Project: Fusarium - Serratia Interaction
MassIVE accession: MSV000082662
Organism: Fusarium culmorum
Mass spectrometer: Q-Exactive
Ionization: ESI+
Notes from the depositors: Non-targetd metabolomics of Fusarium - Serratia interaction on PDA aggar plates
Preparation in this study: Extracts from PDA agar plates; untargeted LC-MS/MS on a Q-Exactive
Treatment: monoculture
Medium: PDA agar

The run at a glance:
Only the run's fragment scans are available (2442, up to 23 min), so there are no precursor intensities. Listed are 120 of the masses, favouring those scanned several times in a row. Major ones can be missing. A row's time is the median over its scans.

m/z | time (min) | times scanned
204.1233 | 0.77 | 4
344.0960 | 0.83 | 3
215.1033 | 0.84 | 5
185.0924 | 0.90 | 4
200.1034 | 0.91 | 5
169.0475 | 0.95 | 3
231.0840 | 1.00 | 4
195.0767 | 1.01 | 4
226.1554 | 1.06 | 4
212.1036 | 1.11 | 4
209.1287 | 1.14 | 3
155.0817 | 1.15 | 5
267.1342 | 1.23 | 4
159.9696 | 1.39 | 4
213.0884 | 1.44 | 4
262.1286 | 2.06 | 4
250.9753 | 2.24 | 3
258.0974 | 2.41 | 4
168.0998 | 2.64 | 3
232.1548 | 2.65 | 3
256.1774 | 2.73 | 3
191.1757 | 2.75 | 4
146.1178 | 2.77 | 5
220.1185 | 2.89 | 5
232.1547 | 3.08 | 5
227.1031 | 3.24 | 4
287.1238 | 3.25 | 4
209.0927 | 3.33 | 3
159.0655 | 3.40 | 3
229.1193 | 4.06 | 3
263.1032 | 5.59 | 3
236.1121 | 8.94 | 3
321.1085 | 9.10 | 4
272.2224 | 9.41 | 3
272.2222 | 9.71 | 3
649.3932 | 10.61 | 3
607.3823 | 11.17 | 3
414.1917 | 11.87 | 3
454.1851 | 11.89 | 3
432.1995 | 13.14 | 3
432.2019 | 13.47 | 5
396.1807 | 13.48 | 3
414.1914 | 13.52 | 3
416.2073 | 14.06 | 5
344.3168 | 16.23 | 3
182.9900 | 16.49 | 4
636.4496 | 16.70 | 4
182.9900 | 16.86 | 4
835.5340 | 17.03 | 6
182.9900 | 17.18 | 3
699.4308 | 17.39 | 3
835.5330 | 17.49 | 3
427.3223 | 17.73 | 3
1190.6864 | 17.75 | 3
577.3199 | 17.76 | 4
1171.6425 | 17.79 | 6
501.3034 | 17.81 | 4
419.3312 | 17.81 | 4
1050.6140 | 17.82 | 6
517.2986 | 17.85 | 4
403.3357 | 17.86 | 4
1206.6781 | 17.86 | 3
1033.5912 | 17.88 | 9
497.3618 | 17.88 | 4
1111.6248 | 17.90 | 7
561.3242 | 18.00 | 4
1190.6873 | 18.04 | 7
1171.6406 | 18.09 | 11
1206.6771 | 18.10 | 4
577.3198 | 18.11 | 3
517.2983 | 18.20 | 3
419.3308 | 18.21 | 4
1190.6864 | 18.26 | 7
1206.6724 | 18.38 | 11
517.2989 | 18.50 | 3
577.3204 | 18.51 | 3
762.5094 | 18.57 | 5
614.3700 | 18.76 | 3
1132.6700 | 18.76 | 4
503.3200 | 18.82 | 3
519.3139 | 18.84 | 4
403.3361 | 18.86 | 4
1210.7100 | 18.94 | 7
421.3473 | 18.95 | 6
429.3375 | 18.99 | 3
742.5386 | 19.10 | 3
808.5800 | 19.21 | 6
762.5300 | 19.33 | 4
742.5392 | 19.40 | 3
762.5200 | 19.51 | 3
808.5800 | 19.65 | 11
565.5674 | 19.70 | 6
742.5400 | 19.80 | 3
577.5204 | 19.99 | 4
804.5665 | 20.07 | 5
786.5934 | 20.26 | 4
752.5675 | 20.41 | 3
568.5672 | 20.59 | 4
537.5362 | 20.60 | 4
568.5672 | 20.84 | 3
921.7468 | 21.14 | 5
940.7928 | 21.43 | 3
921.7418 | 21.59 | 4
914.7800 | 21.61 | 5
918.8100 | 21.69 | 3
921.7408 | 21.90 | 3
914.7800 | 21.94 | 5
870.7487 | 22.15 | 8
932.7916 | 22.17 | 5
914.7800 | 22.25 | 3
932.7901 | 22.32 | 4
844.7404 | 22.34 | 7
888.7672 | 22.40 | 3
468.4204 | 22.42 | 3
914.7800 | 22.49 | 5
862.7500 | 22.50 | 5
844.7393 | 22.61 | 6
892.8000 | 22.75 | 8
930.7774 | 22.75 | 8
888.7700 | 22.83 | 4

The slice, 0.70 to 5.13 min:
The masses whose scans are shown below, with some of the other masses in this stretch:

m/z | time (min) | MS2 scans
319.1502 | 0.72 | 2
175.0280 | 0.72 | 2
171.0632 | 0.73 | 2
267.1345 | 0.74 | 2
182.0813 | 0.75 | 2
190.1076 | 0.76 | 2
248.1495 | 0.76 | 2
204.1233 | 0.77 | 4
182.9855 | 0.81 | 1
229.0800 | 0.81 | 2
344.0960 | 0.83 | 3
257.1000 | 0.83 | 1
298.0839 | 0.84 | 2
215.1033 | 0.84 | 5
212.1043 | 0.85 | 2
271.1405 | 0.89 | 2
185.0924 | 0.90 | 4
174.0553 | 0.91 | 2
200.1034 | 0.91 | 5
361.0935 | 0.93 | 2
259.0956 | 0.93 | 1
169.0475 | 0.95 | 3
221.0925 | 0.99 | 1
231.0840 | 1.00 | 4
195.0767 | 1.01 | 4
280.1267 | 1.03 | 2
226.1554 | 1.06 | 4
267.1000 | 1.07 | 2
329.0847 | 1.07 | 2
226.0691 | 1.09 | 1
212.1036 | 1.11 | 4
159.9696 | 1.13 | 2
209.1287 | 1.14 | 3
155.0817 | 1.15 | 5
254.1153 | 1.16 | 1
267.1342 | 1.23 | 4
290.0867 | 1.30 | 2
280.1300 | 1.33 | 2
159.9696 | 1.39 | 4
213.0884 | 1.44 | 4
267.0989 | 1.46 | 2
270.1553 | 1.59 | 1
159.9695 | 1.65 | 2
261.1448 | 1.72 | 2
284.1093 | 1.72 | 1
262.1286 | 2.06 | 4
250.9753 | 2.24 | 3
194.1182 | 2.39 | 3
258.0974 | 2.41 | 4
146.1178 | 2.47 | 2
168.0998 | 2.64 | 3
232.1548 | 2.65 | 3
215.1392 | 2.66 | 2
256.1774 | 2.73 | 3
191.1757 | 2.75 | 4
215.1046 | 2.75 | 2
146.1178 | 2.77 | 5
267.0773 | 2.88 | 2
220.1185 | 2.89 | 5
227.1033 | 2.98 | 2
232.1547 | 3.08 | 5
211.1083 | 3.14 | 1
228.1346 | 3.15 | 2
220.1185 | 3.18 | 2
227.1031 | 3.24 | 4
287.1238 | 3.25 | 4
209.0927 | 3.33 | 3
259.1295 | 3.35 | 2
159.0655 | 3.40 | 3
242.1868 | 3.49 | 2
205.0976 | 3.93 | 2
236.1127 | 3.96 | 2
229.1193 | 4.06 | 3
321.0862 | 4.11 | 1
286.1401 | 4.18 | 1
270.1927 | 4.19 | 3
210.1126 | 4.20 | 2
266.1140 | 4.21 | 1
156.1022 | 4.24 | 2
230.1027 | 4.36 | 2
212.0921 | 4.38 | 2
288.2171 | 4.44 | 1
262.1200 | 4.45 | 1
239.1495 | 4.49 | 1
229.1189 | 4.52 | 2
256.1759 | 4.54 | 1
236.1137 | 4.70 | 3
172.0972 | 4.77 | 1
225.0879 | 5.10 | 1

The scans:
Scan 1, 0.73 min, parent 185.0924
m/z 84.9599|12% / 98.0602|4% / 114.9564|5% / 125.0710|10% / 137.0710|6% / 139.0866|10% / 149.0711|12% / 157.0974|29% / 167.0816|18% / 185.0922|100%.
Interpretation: The ion is C8H13N2O3+. Estimated probability 0.98.
Peak assignments: 98.0602 C5H8NO+ (C3H5NO2 lost) | 125.0710 C6H9N2O+ (C2H4O2 lost) | 137.0710 C7H9N2O+ (CH4O2 lost) | 139.0866 C7H11N2O+ (CH2O2 lost) | 149.0711 C8H9N2O+ (2 H2O lost) | 157.0974 C7H13N2O2+ (CO lost) | 167.0816 C8H11N2O2+ (H2O lost) | 185.0922 precursor

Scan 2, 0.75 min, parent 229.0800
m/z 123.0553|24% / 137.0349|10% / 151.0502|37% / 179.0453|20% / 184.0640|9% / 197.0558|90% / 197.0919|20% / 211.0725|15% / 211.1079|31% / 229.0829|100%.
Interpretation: Likely formula C9H12N2O5 ([M+H]+, ion C9H13N2O5+). Estimated probability 0.74.
Peak assignments: 123.0553 C6H7N2O+ | 137.0349 C6H5N2O2+ (C3H8O3 lost) | 151.0502 C7H7N2O2+ (C2H6O3 lost) | 179.0453 C8H7N2O3+ | 197.0558 C8H9N2O4+ (CH4O lost) | 211.0725 C9H11N2O4+ (H2O lost) | 229.0829 precursor

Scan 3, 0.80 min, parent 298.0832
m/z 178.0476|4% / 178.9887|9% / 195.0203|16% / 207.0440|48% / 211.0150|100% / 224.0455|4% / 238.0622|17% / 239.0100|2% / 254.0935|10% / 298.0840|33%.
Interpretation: Losses from the precursor: CO2 to 254.0935, C2H4O2 to 238.0622.

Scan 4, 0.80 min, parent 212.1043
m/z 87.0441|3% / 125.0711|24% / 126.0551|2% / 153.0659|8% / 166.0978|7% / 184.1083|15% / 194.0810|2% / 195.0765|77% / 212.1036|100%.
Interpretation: Likely formula C9H13N3O3 ([M+H]+, ion C9H14N3O3+). Estimated probability 0.71. Class: Carboxylic acids and derivatives.
Peak assignments: 125.0711 C6H9N2O+ (C3H5NO2 lost) | 153.0659 C7H9N2O2+ (C2H5NO lost) | 166.0978 C8H12N3O+ (CH2O2 lost) | 184.1083 C8H14N3O2+ (CO lost) | 195.0765 C9H11N2O3+ (NH3 lost) | 212.1036 precursor

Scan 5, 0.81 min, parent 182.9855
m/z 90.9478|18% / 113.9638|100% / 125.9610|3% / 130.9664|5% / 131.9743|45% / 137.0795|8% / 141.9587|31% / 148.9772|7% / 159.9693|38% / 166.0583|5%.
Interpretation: Likely inorganic or metal-containing ion. Estimated probability 0.80.

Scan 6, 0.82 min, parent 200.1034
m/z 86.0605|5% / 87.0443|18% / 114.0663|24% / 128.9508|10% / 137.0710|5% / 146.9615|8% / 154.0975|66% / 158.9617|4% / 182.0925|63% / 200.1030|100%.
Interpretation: Likely formula C8H13N3O3 ([M+H]+, ion C8H14N3O3+). Estimated probability 0.91.
Chance of each structure for C8H13N3O3 [M+H]+: 4-(2-imino-3-methyl-5-oxoimidazolidin-1-yl)butanoic acid, CN1CC(=O)N(CCCC(=O)O)C1=N, p=41% | CN1CC(=O)NC1=NCCCC(=O)O (in silico), p=5% | other, p=54%
Peak assignments: 86.0605 C4H8NO+ | 87.0443 C4H7O2+ | 114.0663 C4H8N3O+ (C4H6O2 lost) | 137.0710 C7H9N2O+ (CH5NO2 lost) | 154.0975 C7H12N3O+ (CH2O2 lost) | 182.0925 C8H12N3O2+ (H2O lost) | 200.1030 precursor

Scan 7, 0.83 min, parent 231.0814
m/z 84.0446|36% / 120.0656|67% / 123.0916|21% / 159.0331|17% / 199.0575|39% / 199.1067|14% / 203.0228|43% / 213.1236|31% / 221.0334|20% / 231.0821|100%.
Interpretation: By mass alone: 123.0916 C7H11N2+, 120.0656 C4H10NO3+, 84.0446 C4H6NO+. Often a marker: 84.0446 (glutamate or glutamine fragment); isomers are possible.

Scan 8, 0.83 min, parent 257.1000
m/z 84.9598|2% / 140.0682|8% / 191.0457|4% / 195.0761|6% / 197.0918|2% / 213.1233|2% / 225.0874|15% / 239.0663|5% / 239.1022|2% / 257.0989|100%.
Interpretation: The ion is C10H18NaO6+. This ion alone may not settle the call.

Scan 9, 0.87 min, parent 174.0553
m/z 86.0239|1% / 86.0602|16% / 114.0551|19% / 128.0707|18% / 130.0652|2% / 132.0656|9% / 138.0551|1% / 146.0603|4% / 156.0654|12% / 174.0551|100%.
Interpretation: Likely formula C10H7NO2 ([M+H]+, ion C10H8NO2+).

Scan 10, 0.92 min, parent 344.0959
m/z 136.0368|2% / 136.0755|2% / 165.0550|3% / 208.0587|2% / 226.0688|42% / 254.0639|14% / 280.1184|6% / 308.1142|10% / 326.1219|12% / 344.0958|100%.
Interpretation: Tentative formulas, best first: C12H19NNaO9+ 0.10.

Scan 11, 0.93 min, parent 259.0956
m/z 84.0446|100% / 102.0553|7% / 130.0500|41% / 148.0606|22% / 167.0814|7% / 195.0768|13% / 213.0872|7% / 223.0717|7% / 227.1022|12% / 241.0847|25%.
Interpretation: Losses from the precursor: H2O to 241.0847. By mass alone: 102.0553 C4H8NO2+, 84.0446 C4H6NO+. Often a marker: 84.0446 (glutamate or glutamine fragment); isomers are possible.

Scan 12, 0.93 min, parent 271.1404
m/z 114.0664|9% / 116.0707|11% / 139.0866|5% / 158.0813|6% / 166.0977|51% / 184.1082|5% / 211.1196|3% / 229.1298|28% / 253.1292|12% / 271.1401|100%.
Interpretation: Likely formula C11H18N4O4 ([M+H]+, ion C11H19N4O4+). Estimated probability 0.96.
Chance of each structure for C11H18N4O4 [M+H]+: CC(=O)NC(CCCN=C1NC(=O)C(C)N1)C(=O)O (in silico), p=20% | other, p=80%
Peak assignments: 114.0664 C4H8N3O+ | 116.0707 C5H10NO2+ | 139.0866 C7H11N2O+ | 158.0813 C7H12NO3+ | 166.0977 C8H12N3O+ | 184.1082 C8H14N3O2+ (C3H5NO2 lost) | 211.1196 C9H15N4O2+ (C2H4O2 lost) | 229.1298 C9H17N4O3+ (C2H2O lost) | 253.1292 C11H17N4O3+ (H2O lost) | 271.1401 precursor

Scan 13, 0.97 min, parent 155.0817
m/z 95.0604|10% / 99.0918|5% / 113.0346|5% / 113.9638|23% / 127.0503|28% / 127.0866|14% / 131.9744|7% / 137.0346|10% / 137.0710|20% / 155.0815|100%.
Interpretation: [M+H]+ of C7H10N2O2; probably Cyclo-prolylglycine, O=C1NCC(=O)N2CCCC12 or a near isomer. Estimated probability 0.81.
Peak assignments: 95.0604 C5H7N2+ (C2H4O2 lost) | 99.0918 C5H11N2+ (C2O2 lost) | 113.0346 C4H5N2O2+ (C3H6 lost) | 127.0503 C5H7N2O2+ (C2H4 lost) | 127.0866 C6H11N2O+ (CO lost) | 137.0710 C7H9N2O+ (H2O lost) | 155.0815 precursor

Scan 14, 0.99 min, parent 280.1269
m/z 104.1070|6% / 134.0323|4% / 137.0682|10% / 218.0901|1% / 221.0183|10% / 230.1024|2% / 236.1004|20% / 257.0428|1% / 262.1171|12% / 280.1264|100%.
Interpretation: Ion formula probably C11H19N3NaO4+. Estimated probability 0.60.
Chance of each structure for C11H19N3O4 [M+Na]+: CC(=O)NC(C(=O)N1CCCC1C(N)=O)C(C)O (in silico), p=14% | other, p=86%
Peak assignments: 104.1070 C5H14NO+ | 134.0323 C4H5N3NaO+ | 137.0682 C5H10N2NaO+ | 218.0901 C9H13N3NaO2+ (C2H6O2 lost) | 236.1004 C9H15N3NaO3+ (C2H4O lost) | 262.1171 C11H17N3NaO3+ (H2O lost) | 280.1264 precursor

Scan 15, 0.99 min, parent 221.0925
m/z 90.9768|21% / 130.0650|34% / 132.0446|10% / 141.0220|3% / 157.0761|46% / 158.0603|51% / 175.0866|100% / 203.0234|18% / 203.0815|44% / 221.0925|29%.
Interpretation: [M+H]+ of C11H12N2O3; best candidate, uncertain: Oxindolylalanine, NC(CC1C(=O)Nc2ccccc21)C(=O)O. Estimated probability 0.62.
Chance of each structure for C11H12N2O3 [M+H]+: Oxindolylalanine, NC(CC1C(=O)Nc2ccccc21)C(=O)O, p=62% | O=C(O)C1CC2c3ccccc3NOC2N1, p=4% | 2-(3-amino-2-oxo-3,4-dihydro-1H-quinolin-4-yl)acetic acid, NC1C(=O)Nc2ccccc2C1CC(=O)O, p=4% | O=C(O)C1CC2(O)c3ccccc3NC2N1, p=3% | other, p=27%
Peak assignments: 130.0650 C9H8N+ (C2H5NO3 lost) | 132.0446 C8H6NO+ (C3H7NO2 lost) | 157.0761 C10H9N2+ (CH2O2 + H2O lost) | 158.0603 C10H8NO+ (CH5NO2 lost) | 175.0866 C10H11N2O+ (CH2O2 lost) | 203.0815 C11H11N2O2+ (H2O lost) | 221.0925 precursor

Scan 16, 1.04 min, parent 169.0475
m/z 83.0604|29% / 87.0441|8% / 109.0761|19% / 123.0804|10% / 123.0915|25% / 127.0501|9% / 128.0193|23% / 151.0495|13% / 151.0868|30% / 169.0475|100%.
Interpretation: Ion formula probably C6H10NaO4+. A better scan would help confirm this.

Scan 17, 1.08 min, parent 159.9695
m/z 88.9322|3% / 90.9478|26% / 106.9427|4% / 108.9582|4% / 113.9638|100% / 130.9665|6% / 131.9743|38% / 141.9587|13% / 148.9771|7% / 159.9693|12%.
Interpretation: Likely inorganic or metal-containing ion. Estimated probability 0.80.

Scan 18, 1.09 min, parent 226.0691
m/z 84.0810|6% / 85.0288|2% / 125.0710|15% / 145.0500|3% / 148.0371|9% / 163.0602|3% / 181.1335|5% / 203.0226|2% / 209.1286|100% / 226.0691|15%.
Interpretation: The ion is C8H13NNaO5+. This ion alone may not settle the call. Some main peaks are unassigned, so the spectrum may be mixed.

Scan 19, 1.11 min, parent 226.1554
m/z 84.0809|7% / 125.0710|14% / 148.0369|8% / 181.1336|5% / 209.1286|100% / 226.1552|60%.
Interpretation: Likely formula C11H19N3O2 ([M+H]+, ion C11H20N3O2+). Estimated probability 0.96. Class: Carboxylic acids and derivatives.
Chance of each structure for C11H19N3O2 [M+H]+: NCCCCC1NC(=O)C2CCCN2C1=O, p=40% | other, p=60%
Peak assignments: 84.0809 C5H10N+ | 125.0710 C6H9N2O+ | 181.1336 C10H17N2O+ (CH3NO lost) | 209.1286 C11H17N2O2+ (NH3 lost) | 226.1552 precursor

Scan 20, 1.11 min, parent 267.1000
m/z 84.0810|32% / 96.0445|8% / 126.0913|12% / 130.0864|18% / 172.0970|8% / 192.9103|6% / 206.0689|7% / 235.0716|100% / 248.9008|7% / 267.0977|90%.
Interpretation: Ion formula probably C12H15N2O5+. Estimated probability 0.69.
Peak assignments: 84.0810 C5H10N+ | 96.0445 C5H6NO+ | 126.0913 C7H12NO+ | 130.0864 C6H12NO2+ | 235.0716 C11H11N2O4+ (CH4O lost) | 267.0977 precursor

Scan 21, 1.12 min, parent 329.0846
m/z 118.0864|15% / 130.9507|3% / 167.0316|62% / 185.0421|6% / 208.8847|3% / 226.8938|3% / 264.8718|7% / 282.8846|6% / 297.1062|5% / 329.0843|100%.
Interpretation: Likely formula C12H18O9 ([M+Na]+, ion C12H18NaO9+). A better scan would help confirm this. Estimated probability 0.88.
Chance of each structure for C12H18O9 [M+Na]+: Penicitriketo, CC(=O)C1(O)C=C(OC2OC(CO)C(O)C(O)C2O)CO1, p=10% | CC1OC(CO)=C(OC2OC(CO)C(O)C(O)C2O)C1=O, p=6% | CC1=C(OC2OC(CO)C(O)C(O)C2O)C(=O)C(O)CO1 (in silico), p=5% | other, p=79%
Peak assignments: 167.0316 C6H8NaO4+ | 185.0421 C6H10NaO5+ | 329.0843 precursor

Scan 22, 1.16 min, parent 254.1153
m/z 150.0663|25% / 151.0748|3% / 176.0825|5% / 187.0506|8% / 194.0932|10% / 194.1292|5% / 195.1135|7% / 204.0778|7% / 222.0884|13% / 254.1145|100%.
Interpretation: Ion formula probably C11H16N3O4+. Estimated probability 0.68.
Peak assignments: 150.0663 C7H8N3O+ | 151.0748 C9H11O2+ | 176.0825 C9H10N3O+ (C2H6O3 lost) | 187.0506 C10H7N2O2+ | 194.0932 C9H12N3O2+ (C2H4O2 lost) | 195.1135 C10H15N2O2+ (CHNO2 lost) | 204.0778 C10H10N3O2+ | 222.0884 C10H12N3O3+ (CH4O lost) | 254.1145 precursor

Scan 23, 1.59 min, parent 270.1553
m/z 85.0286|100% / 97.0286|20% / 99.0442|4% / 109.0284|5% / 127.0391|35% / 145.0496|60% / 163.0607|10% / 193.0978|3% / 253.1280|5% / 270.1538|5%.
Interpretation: Likely formula C10H20O7 ([M+NH4]+, ion C10H24NO7+). Estimated probability 0.99. Class: Organooxygen compounds.
Peak assignments: 85.0286 C4H5O2+ | 97.0286 C5H5O2+ | 109.0284 C6H5O2+ | 127.0391 C6H7O3+ | 145.0496 C6H9O4+ | 253.1280 C10H21O7+ (NH3 lost) | 270.1538 precursor

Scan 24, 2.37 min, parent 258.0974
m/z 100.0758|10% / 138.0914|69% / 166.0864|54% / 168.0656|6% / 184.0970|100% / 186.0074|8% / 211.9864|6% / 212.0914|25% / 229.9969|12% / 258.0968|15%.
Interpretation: Likely formula C11H15NO6 ([M+H]+, ion C11H16NO6+). Estimated probability 0.88. Class: Carboxylic acids and derivatives.
Chance of each structure for C11H15NO6 [M+H]+: 2-(3,4-dimethyl-2,5-dioxopyrrolidin-1-yl)pentanedioic acid, CC1C(=O)N(C(CCC(=O)O)C(=O)O)C(=O)C1C, p=12% | 2-(4-methyl-2,6-dioxopiperidin-1-yl)pentanedioic acid, CC1CC(=O)N(C(CCC(=O)O)C(=O)O)C(=O)C1, p=10% | O=C(O)C(=O)CCCCN1C(=O)CCC1C(=O)O (in silico), p=6% | other, p=72%
Peak assignments: 100.0758 C5H10NO+ | 138.0914 C8H12NO+ | 166.0864 C9H12NO2+ (C2H4O4 lost) | 168.0656 C8H10NO3+ (C3H6O3 lost) | 184.0970 C9H14NO3+ (C2H2O3 lost) | 212.0914 C10H14NO4+ (CH2O2 lost) | 258.0968 precursor

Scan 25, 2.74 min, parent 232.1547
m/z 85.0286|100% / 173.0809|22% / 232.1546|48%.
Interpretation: The ion is C11H22NO4+. Estimated probability 1.00.
Peak assignments: 85.0286 C4H5O2+ | 173.0809 C8H13O4+ (C3H9N lost) | 232.1546 precursor

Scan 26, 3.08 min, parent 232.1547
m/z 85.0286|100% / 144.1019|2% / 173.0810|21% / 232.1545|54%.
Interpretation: The ion is C11H22NO4+. Estimated probability 1.00.
Peak assignments: 85.0286 C4H5O2+ | 173.0810 C8H13O4+ (C3H9N lost) | 232.1545 precursor

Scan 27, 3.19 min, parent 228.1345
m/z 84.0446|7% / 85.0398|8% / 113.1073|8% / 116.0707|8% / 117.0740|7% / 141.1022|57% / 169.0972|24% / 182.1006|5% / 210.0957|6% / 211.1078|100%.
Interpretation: Likely formula C10H17N3O3 ([M+H]+, ion C10H18N3O3+). Estimated probability 0.88. Class: Carboxylic acids and derivatives.
Chance of each structure for C10H17N3O3 [M+H]+: Cordycedipeptide A, CCC(C)C1NC(=O)C(CC(N)=O)NC1=O, p=39% | CC(C)CC1NC(=O)C(CC(N)=O)NC1=O, p=20% | other, p=41%
Peak assignments: 84.0446 C4H6NO+ | 85.0398 C3H5N2O+ | 113.1073 C6H13N2+ | 116.0707 C5H10NO2+ | 141.1022 C7H13N2O+ (C3H5NO2 lost) | 169.0972 C8H13N2O2+ (C2H5NO lost) | 211.1078 C10H15N2O3+ (NH3 lost)

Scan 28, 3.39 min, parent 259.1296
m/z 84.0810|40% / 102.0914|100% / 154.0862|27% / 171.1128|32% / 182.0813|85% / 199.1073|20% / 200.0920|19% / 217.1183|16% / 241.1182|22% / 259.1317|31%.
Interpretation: Level 4: C11H18N2O5 | [M+H]+.
Peak assignments: 84.0810 C5H10N+ | 102.0914 C5H12NO+ | 154.0862 C8H12NO2+ | 171.1128 C8H15N2O2+ (C3H4O3 lost) | 182.0813 C9H12NO3+ (C2H7NO2 lost) | 199.1073 C9H15N2O3+ (C2H4O2 lost) | 200.0920 C9H14NO4+ (C2H5NO lost) | 217.1183 C9H17N2O4+ (C2H2O lost) | 241.1182 C11H17N2O4+ (H2O lost) | 259.1317 precursor

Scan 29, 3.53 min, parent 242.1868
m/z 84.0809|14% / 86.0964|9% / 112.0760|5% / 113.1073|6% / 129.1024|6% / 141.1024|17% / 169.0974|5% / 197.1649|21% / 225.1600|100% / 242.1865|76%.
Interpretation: Likely formula C12H23N3O2 ([M+H]+, ion C12H24N3O2+). Estimated probability 0.74.
Chance of each structure for C12H23N3O2 [M+H]+: 3-(4-aminobutyl)-6-(2-methylpropyl)piperazine-2,5-dione, CC(C)CC1NC(=O)C(CCCCN)NC1=O, p=40% | 3-(4-aminobutyl)-6-[(2S)-butan-2-yl]piperazine-2,5-dione, CCC(C)C1NC(=O)C(CCCCN)NC1=O (in silico), p=10% | other, p=50%
Peak assignments: 84.0809 C5H10N+ | 86.0964 C5H12N+ | 112.0760 C6H10NO+ | 113.1073 C6H13N2+ | 129.1024 C6H13N2O+ | 141.1024 C7H13N2O+ | 169.0974 C8H13N2O2+ (C4H11N lost) | 197.1649 C11H21N2O+ (CH3NO lost) | 225.1600 C12H21N2O2+ (NH3 lost) | 242.1865 precursor

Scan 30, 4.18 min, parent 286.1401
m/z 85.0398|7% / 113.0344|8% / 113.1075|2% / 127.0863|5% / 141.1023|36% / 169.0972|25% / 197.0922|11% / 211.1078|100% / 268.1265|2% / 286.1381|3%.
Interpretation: Likely formula C12H19N3O5 ([M+H]+, ion C12H20N3O5+). Estimated probability 0.99. Class: Carboxylic acids and derivatives.
Chance of each structure for C12H19N3O5 [M+H]+: CC(C)CC1NC(=O)C(CC(=O)NCC(=O)O)NC1=O (in silico), p=20% | other, p=80%
Peak assignments: 85.0398 C3H5N2O+ | 113.0344 C4H5N2O2+ | 127.0863 C6H11N2O+ | 141.1023 C7H13N2O+ | 169.0972 C8H13N2O2+ | 197.0922 C9H13N2O3+ (C3H7NO2 lost) | 211.1078 C10H15N2O3+ (C2H5NO2 lost) | 286.1381 precursor

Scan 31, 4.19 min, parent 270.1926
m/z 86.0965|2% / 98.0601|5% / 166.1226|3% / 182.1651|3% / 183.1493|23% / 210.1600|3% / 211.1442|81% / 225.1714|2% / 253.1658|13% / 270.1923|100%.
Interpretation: The ion is C12H24N5O2+. Estimated probability 1.00.
Peak assignments: 98.0601 C5H8NO+ | 183.1493 C10H19N2O+ (C2H5N3O lost) | 211.1442 C11H19N2O2+ (CH5N3 lost) | 253.1658 C12H21N4O2+ (NH3 lost) | 270.1923 precursor

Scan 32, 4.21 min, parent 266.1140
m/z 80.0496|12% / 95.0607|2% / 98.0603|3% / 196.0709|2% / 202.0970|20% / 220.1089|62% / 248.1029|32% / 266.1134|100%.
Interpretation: Likely formula C12H15N3O4 ([M+H]+, ion C12H16N3O4+). Estimated probability 0.97. Class: Carboxylic acids and derivatives.
Peak assignments: 80.0496 C5H6N+ | 98.0603 C5H8NO+ | 202.0970 C11H12N3O+ (CH2O2 + H2O lost) | 220.1089 C11H14N3O2+ (CH2O2 lost) | 248.1029 C12H14N3O3+ (H2O lost) | 266.1134 precursor

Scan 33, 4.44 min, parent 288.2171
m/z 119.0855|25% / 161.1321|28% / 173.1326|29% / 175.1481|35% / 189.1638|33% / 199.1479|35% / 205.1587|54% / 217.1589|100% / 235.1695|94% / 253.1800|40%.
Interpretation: Likely formula C15H26O4 ([M+NH4]+, ion C15H30NO4+). Estimated probability 0.98.
Peak assignments: 119.0855 C9H11+ | 161.1321 C12H17+ | 173.1326 C13H17+ | 175.1481 C13H19+ | 189.1638 C14H21+ | 199.1479 C15H19+ | 205.1587 C14H21O+ | 217.1589 C15H21O+ | 235.1695 C15H23O2+ (2 H2O + NH3 lost) | 253.1800 C15H25O3+ (H2O + NH3 lost)

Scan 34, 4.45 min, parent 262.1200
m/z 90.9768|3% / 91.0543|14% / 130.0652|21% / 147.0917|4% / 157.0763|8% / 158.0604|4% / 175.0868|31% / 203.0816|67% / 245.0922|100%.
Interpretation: The ion is C13H16N3O3+. Estimated probability 1.00.
Peak assignments: 91.0543 C7H7+ | 130.0652 C9H8N+ | 157.0763 C10H9N2+ | 175.0868 C10H11N2O+ (C3H5NO2 lost) | 203.0816 C11H11N2O2+ (C2H5NO lost) | 245.0922 C13H13N2O3+ (NH3 lost)

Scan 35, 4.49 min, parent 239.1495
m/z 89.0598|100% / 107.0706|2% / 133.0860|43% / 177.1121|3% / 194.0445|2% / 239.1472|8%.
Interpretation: The ion is C10H23O6+. Estimated probability 1.00. Class: Organooxygen compounds. Possibly formed in the source.
Peak assignments: 89.0598 C4H9O2+ | 133.0860 C6H13O3+ | 239.1472 precursor

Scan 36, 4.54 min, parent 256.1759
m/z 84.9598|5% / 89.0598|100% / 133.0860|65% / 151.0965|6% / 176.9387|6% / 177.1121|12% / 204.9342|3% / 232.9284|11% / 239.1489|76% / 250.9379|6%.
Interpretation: Best structure, with high confidence: pentaethylene glycol, OCCOCCOCCOCCOCCO (C10H22O6, [M+NH4]+). Estimated probability 0.90. Class: Organooxygen compounds.
Chance of each structure for C10H22O6 [M+NH4]+: pentaethylene glycol, OCCOCCOCCOCCOCCO, p=90% | other, p=10%
Peak assignments: 89.0598 C4H9O2+ (*CCOCCO) | 133.0860 C6H13O3+ (*CCOCCOCCO) | 151.0965 C6H15O4+ (*OCCOCCOCCO) | 177.1121 C8H17O4+ (*CCOCCOCCOCCO) | 239.1489 C10H23O6+ (NH3 lost)

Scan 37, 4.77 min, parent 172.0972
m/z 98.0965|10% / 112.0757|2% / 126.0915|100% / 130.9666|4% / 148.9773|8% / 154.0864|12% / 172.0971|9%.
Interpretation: Likely formula C8H13NO3 ([M+H]+, ion C8H14NO3+). Estimated probability 0.97.
Peak assignments: 98.0965 C6H12N+ (C2H2O3 lost) | 126.0915 C7H12NO+ (CH2O2 lost) | 154.0864 C8H12NO2+ (H2O lost) | 172.0971 precursor

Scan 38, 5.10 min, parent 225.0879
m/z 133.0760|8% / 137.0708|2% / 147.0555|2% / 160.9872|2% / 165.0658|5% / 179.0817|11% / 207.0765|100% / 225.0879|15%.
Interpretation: Likely formula C10H12N2O4 ([M+H]+, ion C10H13N2O4+). Estimated probability 0.98.
Chance of each structure for C10H12N2O4 [M+H]+: 3-[5-(2-carboxyethyl)pyrazin-2-yl]propanoic acid, O=C(O)CCc1cnc(CCC(=O)O)cn1, p=28% | other, p=72%
Peak assignments: 133.0760 C8H9N2+ (C2H4O4 lost) | 165.0658 C8H9N2O2+ (C2H4O2 lost) | 179.0817 C9H11N2O2+ (CH2O2 lost) | 207.0765 C10H11N2O3+ (H2O lost) | 225.0879 precursor

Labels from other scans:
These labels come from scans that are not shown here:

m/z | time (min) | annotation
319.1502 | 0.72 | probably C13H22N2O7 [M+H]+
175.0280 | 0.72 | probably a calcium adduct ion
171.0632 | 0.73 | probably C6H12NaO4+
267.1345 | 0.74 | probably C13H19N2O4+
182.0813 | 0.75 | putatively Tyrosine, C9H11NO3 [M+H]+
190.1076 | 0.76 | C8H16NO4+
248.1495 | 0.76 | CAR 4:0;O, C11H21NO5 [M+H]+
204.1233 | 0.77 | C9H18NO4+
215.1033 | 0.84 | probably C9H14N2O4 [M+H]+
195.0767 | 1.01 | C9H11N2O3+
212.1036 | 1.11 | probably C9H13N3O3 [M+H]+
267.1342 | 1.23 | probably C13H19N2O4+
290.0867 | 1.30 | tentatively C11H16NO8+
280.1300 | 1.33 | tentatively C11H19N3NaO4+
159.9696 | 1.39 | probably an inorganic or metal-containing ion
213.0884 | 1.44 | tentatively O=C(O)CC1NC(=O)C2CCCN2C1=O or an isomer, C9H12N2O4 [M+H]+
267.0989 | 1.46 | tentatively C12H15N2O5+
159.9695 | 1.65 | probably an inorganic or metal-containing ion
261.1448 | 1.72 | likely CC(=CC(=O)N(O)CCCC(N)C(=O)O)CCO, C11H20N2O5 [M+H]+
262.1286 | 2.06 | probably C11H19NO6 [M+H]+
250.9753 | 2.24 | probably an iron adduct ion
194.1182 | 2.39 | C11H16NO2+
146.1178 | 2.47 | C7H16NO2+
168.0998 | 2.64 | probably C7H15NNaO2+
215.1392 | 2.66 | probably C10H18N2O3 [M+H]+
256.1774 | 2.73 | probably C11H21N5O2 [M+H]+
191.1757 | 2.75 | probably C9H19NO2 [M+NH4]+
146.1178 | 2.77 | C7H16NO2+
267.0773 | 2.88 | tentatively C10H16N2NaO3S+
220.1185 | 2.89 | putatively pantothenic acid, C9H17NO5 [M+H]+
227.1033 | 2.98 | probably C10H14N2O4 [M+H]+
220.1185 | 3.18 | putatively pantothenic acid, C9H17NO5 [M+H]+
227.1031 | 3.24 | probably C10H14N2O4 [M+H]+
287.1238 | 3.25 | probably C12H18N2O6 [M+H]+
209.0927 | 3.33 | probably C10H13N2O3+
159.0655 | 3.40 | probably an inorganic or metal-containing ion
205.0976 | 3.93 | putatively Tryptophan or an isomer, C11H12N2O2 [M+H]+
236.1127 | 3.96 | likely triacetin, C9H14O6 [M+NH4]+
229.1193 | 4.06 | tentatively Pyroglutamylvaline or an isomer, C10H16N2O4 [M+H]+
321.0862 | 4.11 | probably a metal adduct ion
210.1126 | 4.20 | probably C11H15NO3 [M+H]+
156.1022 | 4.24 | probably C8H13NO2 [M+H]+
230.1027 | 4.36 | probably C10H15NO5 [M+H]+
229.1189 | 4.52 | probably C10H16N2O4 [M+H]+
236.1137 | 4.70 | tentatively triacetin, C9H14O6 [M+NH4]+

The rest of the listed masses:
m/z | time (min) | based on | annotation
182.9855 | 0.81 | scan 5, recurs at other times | probably an inorganic or metal-containing ion (perhaps background, or a peak's tail)
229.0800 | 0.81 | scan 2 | probably C9H12N2O5 [M+H]+
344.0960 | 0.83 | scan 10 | unknown
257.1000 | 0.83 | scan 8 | probably C10H18NaO6+
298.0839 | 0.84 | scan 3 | unknown
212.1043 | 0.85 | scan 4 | probably C9H13N3O3 [M+H]+
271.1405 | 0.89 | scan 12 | probably C11H18N4O4 [M+H]+
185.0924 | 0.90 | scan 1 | C8H13N2O3+
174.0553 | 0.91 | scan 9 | probably C10H7NO2 [M+H]+
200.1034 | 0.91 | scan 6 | probably C8H13N3O3 [M+H]+
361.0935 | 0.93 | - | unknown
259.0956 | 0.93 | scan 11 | unknown
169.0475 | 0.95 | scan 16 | tentatively C6H10NaO4+
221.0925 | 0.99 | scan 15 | tentatively Oxindolylalanine, C11H12N2O3 [M+H]+
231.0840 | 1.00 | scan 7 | unknown
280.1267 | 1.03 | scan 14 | tentatively C11H19N3NaO4+
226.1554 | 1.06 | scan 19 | probably C11H19N3O2 [M+H]+
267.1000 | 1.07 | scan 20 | tentatively C12H15N2O5+
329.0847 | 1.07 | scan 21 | probably C12H18O9 [M+Na]+
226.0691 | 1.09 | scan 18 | probably C8H13NNaO5+ (the spectrum may be mixed)
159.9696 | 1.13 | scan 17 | probably an inorganic or metal-containing ion
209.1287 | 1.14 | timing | probably [M+H-NH3]+ of the molecule that gives 226.1554 (C11H19N3O2)
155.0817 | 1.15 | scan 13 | likely Cyclo-prolylglycine or an isomer, C7H10N2O2 [M+H]+
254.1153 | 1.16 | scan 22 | tentatively C11H16N3O4+
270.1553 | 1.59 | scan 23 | probably C10H20O7 [M+NH4]+
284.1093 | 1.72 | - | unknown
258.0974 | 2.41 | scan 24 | probably C11H15NO6 [M+H]+
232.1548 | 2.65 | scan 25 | C11H22NO4+
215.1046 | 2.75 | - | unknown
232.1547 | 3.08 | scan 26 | C11H22NO4+
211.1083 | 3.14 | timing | probably [M+H-NH3]+ of the molecule that gives 228.1346 (C10H17N3O3)
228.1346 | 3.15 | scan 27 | probably C10H17N3O3 [M+H]+
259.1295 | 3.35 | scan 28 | probably C11H18N2O5 [M+H]+
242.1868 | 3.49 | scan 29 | probably C12H23N3O2 [M+H]+
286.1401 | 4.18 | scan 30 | probably C12H19N3O5 [M+H]+
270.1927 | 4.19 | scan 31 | C12H24N5O2+
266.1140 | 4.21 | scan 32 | probably C12H15N3O4 [M+H]+
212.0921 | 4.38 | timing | probably [M+H-H2O]+ of the molecule that gives 230.1027 (C10H15NO5)
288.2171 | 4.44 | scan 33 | probably C15H26O4 [M+NH4]+
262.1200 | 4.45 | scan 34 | C13H16N3O3+
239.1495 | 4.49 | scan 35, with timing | probably [M+H]+ of the molecule that gives 256.1759 (pentaethylene glycol), usually a lab contaminant
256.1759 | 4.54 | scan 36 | pentaethylene glycol, C10H22O6 [M+NH4]+, usually a lab contaminant
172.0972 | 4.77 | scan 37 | probably C8H13NO3 [M+H]+
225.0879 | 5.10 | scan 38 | probably C10H12N2O4 [M+H]+

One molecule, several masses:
- At 1.06 min, 2 masses probably come from one molecule, C11H19N3O2: 226.1554 [M+H]+ and 209.1287 [M+H-NH3]+.
- At 3.15 min, 2 masses probably come from one molecule, C10H17N3O3: 228.1346 [M+H]+ and 211.1083 [M+H-NH3]+.
- At 4.36 min, 2 masses probably come from one molecule, C10H15NO5: 230.1027 [M+H]+ and 212.0921 [M+H-H2O]+.
- At 4.54 min, 2 masses probably come from one molecule, pentaethylene glycol (C10H22O6), usually a lab contaminant: 256.1759 [M+NH4]+ and 239.1495 [M+H]+.